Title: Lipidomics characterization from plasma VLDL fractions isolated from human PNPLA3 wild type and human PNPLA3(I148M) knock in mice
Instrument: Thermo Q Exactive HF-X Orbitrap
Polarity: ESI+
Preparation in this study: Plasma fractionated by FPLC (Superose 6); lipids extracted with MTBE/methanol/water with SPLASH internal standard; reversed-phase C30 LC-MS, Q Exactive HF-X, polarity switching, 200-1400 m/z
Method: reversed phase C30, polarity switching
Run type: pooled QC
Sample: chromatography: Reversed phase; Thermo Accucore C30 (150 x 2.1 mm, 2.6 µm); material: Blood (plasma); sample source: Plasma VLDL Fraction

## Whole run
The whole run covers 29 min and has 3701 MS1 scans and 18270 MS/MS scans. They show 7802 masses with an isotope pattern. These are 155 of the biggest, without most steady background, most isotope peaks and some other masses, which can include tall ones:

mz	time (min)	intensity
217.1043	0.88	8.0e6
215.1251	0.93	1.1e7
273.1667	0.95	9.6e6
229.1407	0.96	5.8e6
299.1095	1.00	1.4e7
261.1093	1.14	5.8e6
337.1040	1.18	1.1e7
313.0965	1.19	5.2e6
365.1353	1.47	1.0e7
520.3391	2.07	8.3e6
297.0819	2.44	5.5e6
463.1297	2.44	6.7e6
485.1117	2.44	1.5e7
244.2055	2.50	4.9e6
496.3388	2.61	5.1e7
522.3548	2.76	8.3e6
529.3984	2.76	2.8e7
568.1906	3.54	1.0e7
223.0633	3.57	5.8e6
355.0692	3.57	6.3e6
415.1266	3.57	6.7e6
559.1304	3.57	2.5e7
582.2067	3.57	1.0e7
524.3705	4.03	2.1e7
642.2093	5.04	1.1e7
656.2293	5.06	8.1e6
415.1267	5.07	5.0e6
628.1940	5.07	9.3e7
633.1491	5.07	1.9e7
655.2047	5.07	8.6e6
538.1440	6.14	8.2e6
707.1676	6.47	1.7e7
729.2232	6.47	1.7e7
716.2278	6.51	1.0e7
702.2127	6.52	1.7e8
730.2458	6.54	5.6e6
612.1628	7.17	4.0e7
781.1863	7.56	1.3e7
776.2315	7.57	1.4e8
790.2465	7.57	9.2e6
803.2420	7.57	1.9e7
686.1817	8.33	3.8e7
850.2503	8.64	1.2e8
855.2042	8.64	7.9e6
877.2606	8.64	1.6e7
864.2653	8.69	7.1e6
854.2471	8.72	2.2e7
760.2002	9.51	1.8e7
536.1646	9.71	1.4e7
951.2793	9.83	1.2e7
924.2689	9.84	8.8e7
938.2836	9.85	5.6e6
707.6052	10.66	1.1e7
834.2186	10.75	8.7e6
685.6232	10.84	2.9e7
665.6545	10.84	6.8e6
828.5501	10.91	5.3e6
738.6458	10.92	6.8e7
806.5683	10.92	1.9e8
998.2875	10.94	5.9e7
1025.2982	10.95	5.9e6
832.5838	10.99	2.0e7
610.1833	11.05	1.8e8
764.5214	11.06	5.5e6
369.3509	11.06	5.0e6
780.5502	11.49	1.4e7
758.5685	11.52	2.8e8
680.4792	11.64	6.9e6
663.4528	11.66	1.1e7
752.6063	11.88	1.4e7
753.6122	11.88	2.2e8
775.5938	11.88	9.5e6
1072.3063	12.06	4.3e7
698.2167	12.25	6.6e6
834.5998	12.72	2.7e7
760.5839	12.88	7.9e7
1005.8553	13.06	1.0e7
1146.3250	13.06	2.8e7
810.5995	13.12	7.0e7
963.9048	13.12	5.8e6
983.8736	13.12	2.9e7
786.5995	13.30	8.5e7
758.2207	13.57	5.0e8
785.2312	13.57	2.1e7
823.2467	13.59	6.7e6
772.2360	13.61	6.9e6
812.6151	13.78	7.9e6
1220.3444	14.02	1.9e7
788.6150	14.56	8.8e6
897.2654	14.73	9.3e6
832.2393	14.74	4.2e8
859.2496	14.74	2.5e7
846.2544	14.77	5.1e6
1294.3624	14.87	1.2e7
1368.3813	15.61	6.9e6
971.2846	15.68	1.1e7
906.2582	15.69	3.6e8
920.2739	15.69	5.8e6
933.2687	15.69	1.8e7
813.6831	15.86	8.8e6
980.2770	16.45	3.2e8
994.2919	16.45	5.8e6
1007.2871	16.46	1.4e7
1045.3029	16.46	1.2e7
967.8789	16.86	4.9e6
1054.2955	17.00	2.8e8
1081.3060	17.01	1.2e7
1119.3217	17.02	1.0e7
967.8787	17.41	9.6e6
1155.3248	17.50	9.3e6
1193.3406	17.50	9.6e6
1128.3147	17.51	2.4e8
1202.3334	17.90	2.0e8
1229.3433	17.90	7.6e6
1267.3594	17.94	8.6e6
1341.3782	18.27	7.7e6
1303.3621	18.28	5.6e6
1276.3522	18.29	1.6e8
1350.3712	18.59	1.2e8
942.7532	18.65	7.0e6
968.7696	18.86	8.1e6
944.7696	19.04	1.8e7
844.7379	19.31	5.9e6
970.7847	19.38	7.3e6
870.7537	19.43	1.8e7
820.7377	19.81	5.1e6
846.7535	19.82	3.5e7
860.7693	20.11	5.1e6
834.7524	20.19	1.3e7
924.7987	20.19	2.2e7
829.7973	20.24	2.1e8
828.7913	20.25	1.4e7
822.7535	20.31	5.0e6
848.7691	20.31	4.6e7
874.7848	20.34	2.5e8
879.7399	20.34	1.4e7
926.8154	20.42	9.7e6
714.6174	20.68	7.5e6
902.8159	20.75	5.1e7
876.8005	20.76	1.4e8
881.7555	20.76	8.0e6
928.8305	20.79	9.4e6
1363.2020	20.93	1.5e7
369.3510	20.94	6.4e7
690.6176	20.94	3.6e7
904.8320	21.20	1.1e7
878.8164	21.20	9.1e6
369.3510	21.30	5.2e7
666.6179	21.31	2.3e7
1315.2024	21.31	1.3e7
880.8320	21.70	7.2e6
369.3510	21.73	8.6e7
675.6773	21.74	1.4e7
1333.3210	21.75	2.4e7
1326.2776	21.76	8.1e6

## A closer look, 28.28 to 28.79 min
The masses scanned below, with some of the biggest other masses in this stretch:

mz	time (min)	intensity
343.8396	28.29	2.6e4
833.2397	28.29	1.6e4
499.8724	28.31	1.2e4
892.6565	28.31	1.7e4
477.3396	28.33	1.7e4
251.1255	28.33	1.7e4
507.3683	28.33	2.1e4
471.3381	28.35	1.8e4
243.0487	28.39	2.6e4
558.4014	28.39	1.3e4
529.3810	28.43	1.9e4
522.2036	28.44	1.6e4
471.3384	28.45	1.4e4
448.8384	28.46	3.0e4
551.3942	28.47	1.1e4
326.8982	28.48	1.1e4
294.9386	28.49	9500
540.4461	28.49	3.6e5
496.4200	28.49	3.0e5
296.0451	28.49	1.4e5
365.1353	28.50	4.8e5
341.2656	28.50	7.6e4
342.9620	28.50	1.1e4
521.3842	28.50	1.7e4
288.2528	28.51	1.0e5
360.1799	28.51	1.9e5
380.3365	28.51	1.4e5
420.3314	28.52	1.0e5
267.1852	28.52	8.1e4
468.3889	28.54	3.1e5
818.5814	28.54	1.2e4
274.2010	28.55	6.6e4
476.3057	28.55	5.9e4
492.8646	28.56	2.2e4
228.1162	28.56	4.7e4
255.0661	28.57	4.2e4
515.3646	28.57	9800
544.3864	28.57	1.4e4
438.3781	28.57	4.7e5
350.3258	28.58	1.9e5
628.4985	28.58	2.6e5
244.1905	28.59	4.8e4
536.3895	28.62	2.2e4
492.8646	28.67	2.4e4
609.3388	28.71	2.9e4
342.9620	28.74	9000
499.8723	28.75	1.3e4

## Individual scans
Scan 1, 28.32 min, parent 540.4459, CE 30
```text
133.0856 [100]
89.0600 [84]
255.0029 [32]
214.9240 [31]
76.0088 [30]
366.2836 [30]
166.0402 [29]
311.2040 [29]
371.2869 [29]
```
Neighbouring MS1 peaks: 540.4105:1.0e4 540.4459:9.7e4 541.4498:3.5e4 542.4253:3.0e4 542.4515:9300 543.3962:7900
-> Tentative composition C28H62NO8+.

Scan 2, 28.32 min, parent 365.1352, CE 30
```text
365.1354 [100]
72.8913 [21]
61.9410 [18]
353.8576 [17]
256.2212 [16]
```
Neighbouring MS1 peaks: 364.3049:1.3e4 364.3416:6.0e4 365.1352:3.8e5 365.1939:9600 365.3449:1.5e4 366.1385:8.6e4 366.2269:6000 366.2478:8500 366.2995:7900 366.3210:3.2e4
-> Composition C20H22NaO5+; not identified further. This ion alone may not settle the call.

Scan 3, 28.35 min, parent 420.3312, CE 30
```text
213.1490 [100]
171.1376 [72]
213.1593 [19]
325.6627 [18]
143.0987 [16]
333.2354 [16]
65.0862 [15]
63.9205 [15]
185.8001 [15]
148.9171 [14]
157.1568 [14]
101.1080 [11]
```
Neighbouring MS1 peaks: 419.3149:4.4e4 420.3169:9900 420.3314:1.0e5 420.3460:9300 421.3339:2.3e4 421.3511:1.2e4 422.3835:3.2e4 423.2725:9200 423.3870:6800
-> Tentative composition C22H46NO6+. This scan alone may not settle the call. (p = 0.75).
Ranked candidates for C22H42O6 [M+NH4]+:
  Triethylene glycol bis(2-ethylhexanoate), CCCCC(CC)C(=O)OCCOCCOCCOC(=O)C(CC)CCCC (0.13)
  not listed (0.87)

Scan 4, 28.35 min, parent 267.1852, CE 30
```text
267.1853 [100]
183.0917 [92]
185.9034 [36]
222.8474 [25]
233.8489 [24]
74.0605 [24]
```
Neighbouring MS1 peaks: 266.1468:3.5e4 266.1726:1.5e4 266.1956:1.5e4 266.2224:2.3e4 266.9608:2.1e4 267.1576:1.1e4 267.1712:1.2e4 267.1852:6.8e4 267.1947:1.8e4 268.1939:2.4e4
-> Composition C18H23N2+; not identified further. The spectrum may be mixed.

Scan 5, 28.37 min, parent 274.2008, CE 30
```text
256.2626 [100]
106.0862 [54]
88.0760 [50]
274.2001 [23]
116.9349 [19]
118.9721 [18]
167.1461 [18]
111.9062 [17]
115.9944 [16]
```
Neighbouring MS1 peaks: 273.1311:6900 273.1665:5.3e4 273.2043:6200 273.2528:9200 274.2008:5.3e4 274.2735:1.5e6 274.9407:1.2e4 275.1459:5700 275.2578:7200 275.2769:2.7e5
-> Tentative composition C14H28NO4+. This spectrum alone may not be enough to confirm it. The spectrum may be mixed.

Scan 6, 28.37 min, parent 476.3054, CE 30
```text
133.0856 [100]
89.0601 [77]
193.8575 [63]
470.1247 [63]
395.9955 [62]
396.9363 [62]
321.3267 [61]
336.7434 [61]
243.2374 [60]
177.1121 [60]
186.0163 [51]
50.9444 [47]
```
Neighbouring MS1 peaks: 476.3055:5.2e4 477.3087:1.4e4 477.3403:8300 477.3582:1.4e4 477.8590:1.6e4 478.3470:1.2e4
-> Peaks explained: 133.0856 C6H13O3+, 89.0601 C4H9O2+. [M+NH4]+ of C20H42O11, probably decaethylene glycol, OCCOCCOCCOCCOCCOCCOCCOCCOCCOCCO. Much of the strong signal is not assigned to this ion.

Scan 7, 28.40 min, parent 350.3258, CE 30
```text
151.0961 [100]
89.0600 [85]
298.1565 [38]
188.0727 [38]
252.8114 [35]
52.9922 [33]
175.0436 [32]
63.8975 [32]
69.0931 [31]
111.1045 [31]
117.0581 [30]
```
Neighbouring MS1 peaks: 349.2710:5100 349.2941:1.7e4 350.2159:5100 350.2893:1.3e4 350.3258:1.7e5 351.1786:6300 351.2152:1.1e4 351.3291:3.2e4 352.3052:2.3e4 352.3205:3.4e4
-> Tentative composition C19H44NO4+.

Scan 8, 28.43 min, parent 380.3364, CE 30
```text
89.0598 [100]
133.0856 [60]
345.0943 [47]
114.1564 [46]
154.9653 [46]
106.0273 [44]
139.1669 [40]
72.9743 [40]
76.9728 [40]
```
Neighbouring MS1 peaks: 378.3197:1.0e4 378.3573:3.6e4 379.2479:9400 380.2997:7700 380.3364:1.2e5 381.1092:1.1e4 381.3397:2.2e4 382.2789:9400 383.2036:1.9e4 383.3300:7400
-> Tentatively 3,6,9,12-Tetraoxatetracosan-1-ol, CCCCCCCCCCCCOCCOCCOCCOCCO or a related isomer (C20H42O5, [M+NH4]+). Much of the strong signal is not assigned to this ion.

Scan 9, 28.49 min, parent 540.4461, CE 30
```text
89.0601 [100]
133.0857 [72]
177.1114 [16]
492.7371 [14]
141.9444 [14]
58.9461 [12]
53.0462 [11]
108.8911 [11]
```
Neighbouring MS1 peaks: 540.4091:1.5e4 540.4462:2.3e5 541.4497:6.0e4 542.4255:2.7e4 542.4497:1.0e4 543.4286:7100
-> Tentative composition C28H62NO8+. This spectrum alone may not be enough to confirm it. (p = 0.78).
Ranked candidates for C28H58O8 [M+NH4]+:
  Poly THF n7, OCCCCOCCCCOCCCCOCCCCOCCCCOCCCCOCCCCO (0.16)
  not listed (0.84)

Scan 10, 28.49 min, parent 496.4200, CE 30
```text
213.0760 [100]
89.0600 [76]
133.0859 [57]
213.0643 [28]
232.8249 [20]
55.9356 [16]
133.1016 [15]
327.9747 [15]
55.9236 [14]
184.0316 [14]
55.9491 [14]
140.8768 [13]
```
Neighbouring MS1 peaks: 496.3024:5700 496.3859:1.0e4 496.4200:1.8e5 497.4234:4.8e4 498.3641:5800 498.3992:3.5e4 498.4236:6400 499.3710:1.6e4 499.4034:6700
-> Low-mass fragments fit 133.1016 C10H13+, 133.0859 C6H13O3+, 89.0600 C4H9O2+. Possible markers: 133.0859 (polyethylene glycol unit), 89.0600 (polyethylene glycol unit).

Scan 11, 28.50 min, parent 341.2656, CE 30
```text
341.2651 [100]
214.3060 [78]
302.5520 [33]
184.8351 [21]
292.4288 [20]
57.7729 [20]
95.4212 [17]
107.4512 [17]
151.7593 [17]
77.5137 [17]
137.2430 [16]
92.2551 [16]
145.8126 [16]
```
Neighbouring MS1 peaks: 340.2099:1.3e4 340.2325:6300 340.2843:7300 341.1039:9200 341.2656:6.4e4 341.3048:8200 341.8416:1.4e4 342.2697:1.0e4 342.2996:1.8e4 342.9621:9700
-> Tentative composition C18H38NaO4+. This ion alone may not settle the call. Much of the strong signal is not assigned to this ion.

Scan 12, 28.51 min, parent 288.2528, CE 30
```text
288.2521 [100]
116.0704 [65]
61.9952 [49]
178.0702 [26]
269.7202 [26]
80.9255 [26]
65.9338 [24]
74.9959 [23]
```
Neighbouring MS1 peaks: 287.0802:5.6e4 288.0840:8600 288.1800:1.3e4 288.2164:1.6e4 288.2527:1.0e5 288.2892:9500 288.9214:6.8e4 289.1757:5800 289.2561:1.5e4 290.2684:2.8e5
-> Tentative composition C16H34NO3+.

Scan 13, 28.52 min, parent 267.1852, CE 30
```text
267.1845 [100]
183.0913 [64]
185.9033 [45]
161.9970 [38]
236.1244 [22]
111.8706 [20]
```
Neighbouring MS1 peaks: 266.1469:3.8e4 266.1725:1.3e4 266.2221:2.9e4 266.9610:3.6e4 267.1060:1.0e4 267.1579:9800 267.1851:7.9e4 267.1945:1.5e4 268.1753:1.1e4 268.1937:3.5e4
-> Tentative composition C18H23N2+. The spectrum may be mixed.

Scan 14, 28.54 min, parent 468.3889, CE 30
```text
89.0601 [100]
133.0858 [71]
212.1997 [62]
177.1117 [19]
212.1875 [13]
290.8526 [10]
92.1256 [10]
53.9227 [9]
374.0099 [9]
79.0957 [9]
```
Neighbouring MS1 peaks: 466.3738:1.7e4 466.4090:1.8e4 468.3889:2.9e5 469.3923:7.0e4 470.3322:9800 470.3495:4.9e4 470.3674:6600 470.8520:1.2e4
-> Ion C24H54NO7+, likely [M+NH4]+ of C24H50O7; structure open. (p = 0.75).
Ranked candidates for C24H50O7 [M+NH4]+:
  Hexaethylene glycol monododecyl ether, CCCCCCCCCCCCOCCOCCOCCOCCOCCOCCO (0.36)
  CCCCCCCCCCOCCOCCOCCOCCOCCOCCOCC (0.06)
  not listed (0.58)

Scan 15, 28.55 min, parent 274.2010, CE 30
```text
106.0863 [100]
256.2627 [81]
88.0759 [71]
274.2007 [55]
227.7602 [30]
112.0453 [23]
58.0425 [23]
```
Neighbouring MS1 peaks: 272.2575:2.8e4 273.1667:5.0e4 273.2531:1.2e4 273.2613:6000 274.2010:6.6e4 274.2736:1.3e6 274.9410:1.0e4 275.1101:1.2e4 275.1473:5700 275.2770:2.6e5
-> Tentative composition C14H28NO4+. This spectrum alone may not be enough to confirm it. (p = 0.84) The spectrum may be mixed.
Ranked candidates for C14H28NO4 [M]+:
  C[N+](C)(CCCCCC(=O)O)CCCCCC(=O)O (in silico) (0.14)
  not listed (0.86)

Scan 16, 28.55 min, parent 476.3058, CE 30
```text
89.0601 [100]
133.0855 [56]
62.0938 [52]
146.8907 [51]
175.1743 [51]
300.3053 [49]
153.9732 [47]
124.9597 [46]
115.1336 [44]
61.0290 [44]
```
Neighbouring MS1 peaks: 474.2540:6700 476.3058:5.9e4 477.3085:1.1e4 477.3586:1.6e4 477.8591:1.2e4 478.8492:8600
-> Fragments: 133.0855 C6H13O3+, 89.0601 C4H9O2+. [M+NH4]+ of C20H42O11, probably decaethylene glycol, OCCOCCOCCOCCOCCOCCOCCOCCOCCOCCO.

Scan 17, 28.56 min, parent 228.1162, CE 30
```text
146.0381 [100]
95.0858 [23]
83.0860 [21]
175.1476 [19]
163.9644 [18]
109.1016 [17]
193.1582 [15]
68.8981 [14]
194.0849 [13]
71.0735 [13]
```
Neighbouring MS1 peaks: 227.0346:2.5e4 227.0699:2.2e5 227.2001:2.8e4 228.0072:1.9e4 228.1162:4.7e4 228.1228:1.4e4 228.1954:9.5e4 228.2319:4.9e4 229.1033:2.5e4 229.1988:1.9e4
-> Candidate ion formulas, none certain: C10H18N3OS+ 0.57. The first would be C10H17N3OS as [M+H]+. If C10H18N3OS+: assigned product ions: 146.0381 C4H8N3OS+, 95.0858 C7H11+. The spectrum may be mixed.

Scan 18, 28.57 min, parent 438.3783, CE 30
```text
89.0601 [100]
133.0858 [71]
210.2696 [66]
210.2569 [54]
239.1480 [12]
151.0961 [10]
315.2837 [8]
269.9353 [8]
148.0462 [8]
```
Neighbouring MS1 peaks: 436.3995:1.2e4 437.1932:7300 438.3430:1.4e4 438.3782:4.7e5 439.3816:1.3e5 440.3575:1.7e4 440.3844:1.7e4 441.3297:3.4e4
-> Tentative composition C23H52NO6+. (p = 0.69).
Ranked candidates for C23H48O6 [M+NH4]+:
  2-[2-[2-[2-(2-tridecoxyethoxy)ethoxy]ethoxy]ethoxy]ethanol, CCCCCCCCCCCCCOCCOCCOCCOCCOCCO (0.11)
  not listed (0.89)

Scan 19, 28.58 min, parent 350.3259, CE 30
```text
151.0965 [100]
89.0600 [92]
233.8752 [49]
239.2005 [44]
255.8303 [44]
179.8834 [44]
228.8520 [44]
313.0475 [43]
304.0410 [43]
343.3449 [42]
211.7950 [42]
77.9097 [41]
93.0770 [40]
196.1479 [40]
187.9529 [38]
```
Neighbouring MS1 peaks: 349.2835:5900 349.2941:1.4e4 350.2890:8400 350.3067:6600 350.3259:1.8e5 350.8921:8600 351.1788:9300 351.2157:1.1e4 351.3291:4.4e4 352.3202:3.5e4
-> Likely 2-[2-(2-tridecoxyethoxy)ethoxy]ethanol, CCCCCCCCCCCCCOCCOCCOCCO or a close isomer (C19H40O4, [M+NH4]+). Much of the strong signal is not assigned to this ion.

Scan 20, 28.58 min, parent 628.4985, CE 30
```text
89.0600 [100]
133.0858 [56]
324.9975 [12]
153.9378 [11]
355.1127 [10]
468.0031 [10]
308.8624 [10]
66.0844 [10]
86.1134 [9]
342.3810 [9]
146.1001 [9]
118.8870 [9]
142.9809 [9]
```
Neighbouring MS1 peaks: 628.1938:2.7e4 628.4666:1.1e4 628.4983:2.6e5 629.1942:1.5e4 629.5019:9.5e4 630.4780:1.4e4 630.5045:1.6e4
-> Peaks explained: 133.0858 C6H13O3+, 89.0600 C4H9O2+. Ion C32H70NO10+, likely [M+NH4]+ of C32H66O10; structure open. (p = 0.74).
Ranked candidates for C32H66O10 [M+NH4]+:
  CCCCCCCCCCCCCCOCCOCCOCCOCCOCCOCCOCCOCCOCCO (0.38)
  CCCCCCCCOCCOCCOCCOCCOCCOCCOCCOCCOCCOCCCCCC (0.07)
  CCCCCCCOCCOCCOCCOCCOCCOCCOCCOCCOCCOCCCCCCC (0.06)
  CCCCCCCCCCCCOCCCCOCCOCCOCCOCCOCCOCCOCCOCCO (0.04)
  not listed (0.45)

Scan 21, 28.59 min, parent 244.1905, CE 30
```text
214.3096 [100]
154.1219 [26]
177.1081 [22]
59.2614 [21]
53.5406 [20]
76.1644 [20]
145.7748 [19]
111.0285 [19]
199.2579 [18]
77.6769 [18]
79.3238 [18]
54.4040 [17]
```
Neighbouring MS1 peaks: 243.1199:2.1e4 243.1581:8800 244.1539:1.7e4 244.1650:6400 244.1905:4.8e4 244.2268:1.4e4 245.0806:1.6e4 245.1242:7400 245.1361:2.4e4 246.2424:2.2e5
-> Tentative composition C13H26NO3+. Much of the strong signal is not assigned to this ion.

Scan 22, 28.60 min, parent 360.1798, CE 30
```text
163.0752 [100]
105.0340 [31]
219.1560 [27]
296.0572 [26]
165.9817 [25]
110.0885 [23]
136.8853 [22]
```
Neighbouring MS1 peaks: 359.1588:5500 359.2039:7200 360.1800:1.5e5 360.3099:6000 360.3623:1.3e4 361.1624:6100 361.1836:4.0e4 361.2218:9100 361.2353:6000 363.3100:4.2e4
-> Fragments: 163.0752 C10H11O2+, 105.0340 C7H5O+. Tentative composition C20H26NO5+. (p = 0.65).
Ranked candidates for C20H22O5 [M+NH4]+:
  Di(propylene glycol) dibenzoate, CC(COCC(C)OC(=O)c1ccccc1)OC(=O)c1ccccc1 (0.50)
  not listed (0.50)

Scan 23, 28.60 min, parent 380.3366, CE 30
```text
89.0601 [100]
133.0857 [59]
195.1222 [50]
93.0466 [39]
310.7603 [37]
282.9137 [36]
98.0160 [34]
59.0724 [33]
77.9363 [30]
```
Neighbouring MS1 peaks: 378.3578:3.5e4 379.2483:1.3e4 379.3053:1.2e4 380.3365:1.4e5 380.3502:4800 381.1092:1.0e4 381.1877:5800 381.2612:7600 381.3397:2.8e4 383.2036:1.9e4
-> Tentative composition C20H46NO5+. (p = 0.69)

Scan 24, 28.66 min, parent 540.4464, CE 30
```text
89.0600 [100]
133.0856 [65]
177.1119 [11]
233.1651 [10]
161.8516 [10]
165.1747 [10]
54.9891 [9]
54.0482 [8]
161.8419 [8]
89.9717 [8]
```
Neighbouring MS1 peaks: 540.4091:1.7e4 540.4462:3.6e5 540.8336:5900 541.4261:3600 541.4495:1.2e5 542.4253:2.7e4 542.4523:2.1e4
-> Tentatively CCCCCCCCCCCCCCOCCOCCOCCOCCOCCOCCOCCO or a related isomer (C28H58O8, [M+NH4]+). (p = 0.51).
Ranked candidates for C28H58O8 [M+NH4]+:
  CCCCCCCCCCCCCCOCCOCCOCCOCCOCCOCCOCCO (0.34)
  not listed (0.66)

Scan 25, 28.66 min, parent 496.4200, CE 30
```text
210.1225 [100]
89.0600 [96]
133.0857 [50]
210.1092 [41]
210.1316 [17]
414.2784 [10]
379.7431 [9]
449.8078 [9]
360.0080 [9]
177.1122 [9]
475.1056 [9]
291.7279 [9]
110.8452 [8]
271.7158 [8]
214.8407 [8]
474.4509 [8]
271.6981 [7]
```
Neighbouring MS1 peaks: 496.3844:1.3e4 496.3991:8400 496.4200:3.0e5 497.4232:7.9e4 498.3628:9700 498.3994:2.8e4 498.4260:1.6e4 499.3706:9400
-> Tentative composition C26H58NO7+. This spectrum alone may not be enough to confirm it. (p = 0.79).
Ranked candidates for C26H54O7 [M+NH4]+:
  3,6,9,12,15,18-Hexaoxadotriacontan-1-ol, CCCCCCCCCCCCCCOCCOCCOCCOCCOCCOCCO (0.20)
  CCCCCCCCCCCCC(C)OCCOCCOCCOCCOCCOCCO (in silico) (0.03)
  not listed (0.77)

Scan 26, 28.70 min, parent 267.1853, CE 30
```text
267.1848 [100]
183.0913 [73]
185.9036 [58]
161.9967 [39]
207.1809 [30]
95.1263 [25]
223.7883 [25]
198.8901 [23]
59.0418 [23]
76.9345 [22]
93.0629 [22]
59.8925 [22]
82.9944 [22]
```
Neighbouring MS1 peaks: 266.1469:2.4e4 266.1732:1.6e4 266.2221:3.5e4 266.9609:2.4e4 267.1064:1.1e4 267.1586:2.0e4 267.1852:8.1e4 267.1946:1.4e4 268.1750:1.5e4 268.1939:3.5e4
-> Tentative composition C18H23N2+. This scan alone may not settle the call. Much of the strong signal is not assigned to this ion. The spectrum may be mixed.

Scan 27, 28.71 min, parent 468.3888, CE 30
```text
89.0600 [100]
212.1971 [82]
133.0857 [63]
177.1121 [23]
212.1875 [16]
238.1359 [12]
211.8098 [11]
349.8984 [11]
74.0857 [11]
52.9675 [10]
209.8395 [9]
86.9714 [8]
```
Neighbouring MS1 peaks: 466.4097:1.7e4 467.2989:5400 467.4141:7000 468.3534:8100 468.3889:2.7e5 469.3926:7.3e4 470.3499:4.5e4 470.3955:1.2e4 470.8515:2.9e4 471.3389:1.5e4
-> Ion C24H54NO7+, likely [M+NH4]+ of C24H50O7; structure open. (p = 0.74).
Ranked candidates for C24H50O7 [M+NH4]+:
  Hexaethylene glycol monododecyl ether, CCCCCCCCCCCCOCCOCCOCCOCCOCCOCCO (0.36)
  CCCCCCCCCCOCCOCCOCCOCCOCCOCCOCC (0.06)
  not listed (0.58)

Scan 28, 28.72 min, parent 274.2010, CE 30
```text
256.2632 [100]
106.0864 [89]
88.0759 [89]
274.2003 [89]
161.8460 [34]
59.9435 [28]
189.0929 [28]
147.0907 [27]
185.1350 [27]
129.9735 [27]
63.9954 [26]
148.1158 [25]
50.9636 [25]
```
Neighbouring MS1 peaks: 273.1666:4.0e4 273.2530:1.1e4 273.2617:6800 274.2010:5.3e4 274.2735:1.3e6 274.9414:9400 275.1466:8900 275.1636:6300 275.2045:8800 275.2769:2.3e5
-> Tentative composition C14H28NO4+. This spectrum alone may not be enough to confirm it. The spectrum may be mixed.

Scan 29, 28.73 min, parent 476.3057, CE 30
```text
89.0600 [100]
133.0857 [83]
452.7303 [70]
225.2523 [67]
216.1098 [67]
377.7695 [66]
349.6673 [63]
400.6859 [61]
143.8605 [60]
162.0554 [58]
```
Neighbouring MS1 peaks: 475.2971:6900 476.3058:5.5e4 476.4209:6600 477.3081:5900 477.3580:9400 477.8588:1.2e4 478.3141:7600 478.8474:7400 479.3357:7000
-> Fragments: 162.0554 C9H8NO2+, 133.0857 C6H13O3+, 89.0600 C4H9O2+. Tentative composition C20H46NO11+. Much of the strong signal is not assigned to this ion.

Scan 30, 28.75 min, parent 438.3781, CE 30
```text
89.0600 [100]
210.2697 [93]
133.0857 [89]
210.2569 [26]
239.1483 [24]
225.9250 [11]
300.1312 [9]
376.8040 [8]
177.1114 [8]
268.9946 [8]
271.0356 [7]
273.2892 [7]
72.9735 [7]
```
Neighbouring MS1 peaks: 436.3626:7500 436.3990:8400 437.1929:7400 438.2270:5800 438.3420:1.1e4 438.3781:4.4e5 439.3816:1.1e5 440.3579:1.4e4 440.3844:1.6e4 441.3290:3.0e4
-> Tentative composition C23H52NO6+. (p = 0.69). Likely class: Organooxygen compounds.
Ranked candidates for C23H48O6 [M+NH4]+:
  2-[2-[2-[2-(2-tridecoxyethoxy)ethoxy]ethoxy]ethoxy]ethanol, CCCCCCCCCCCCCOCCOCCOCCOCCOCCO (0.11)
  not listed (0.89)

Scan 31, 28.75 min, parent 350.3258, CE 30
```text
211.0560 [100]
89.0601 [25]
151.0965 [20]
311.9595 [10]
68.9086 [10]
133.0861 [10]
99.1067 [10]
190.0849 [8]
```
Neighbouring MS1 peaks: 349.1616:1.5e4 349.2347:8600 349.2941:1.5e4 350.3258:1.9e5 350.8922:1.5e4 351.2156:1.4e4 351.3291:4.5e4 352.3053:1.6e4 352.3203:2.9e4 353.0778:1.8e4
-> Tentative composition C19H44NO4+. This spectrum alone may not be enough to confirm it. Much of the strong signal is not assigned to this ion.

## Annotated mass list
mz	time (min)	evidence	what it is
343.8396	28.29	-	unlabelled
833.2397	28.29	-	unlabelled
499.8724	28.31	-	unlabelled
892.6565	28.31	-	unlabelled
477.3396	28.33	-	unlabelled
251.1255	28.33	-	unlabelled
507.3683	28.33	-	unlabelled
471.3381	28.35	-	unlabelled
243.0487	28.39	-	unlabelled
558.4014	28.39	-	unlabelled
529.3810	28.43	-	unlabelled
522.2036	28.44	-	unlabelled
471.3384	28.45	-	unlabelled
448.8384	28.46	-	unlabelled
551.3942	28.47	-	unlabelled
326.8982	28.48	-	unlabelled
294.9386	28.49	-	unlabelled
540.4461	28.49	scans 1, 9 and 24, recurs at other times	tentatively CCCCCCCCCCCCCCOCCOCCOCCOCCOCCOCCOCCO or an isomer, C28H58O8 [M+NH4]+, usually a lab contaminant (perhaps background, or a peak's tail)
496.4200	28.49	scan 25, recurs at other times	tentatively C26H58NO7+ (perhaps background, or a peak's tail)
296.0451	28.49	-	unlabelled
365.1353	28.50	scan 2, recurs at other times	probably C20H22NaO5+ (perhaps background, or a peak's tail)
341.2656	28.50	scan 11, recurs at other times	tentatively C18H38NaO4+ (the spectrum may be mixed) (perhaps background, or a peak's tail)
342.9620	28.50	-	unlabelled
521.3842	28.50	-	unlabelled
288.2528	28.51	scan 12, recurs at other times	tentatively C16H34NO3+ (perhaps background, or a peak's tail)
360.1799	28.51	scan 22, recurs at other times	tentatively C20H26NO5+ (perhaps background, or a peak's tail)
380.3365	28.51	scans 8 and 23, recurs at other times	tentatively 3,6,9,12-Tetraoxatetracosan-1-ol or an isomer, C20H42O5 [M+NH4]+ (the spectrum may be mixed), usually a lab contaminant (perhaps background, or a peak's tail)
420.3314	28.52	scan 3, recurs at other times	tentatively C22H46NO6+ (perhaps background, or a peak's tail)
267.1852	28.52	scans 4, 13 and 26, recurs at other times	probably C18H23N2+ (the spectrum may be mixed) (perhaps background, or a peak's tail)
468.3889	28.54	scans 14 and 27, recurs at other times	probably C24H50O7 [M+NH4]+ (perhaps background, or a peak's tail)
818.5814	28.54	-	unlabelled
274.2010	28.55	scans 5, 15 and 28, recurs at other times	tentatively C14H28NO4+ (the spectrum may be mixed) (perhaps background, or a peak's tail)
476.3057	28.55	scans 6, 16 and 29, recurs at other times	likely decaethylene glycol, C20H42O11 [M+NH4]+ (the spectrum may be mixed), usually a lab contaminant (perhaps background, or a peak's tail)
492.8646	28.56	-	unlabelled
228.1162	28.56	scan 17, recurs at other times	unlabelled (perhaps background, or a peak's tail)
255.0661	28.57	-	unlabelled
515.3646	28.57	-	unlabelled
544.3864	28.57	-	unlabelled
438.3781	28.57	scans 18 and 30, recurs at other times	tentatively C23H52NO6+ (perhaps background, or a peak's tail)
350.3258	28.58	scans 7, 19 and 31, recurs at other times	likely 2-[2-(2-tridecoxyethoxy)ethoxy]ethanol or an isomer, C19H40O4 [M+NH4]+ (the spectrum may be mixed), usually a lab contaminant (perhaps background, or a peak's tail)
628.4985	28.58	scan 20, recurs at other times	probably C32H66O10 [M+NH4]+ (perhaps background, or a peak's tail)
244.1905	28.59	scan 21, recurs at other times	tentatively C13H26NO3+ (the spectrum may be mixed) (perhaps background, or a peak's tail)
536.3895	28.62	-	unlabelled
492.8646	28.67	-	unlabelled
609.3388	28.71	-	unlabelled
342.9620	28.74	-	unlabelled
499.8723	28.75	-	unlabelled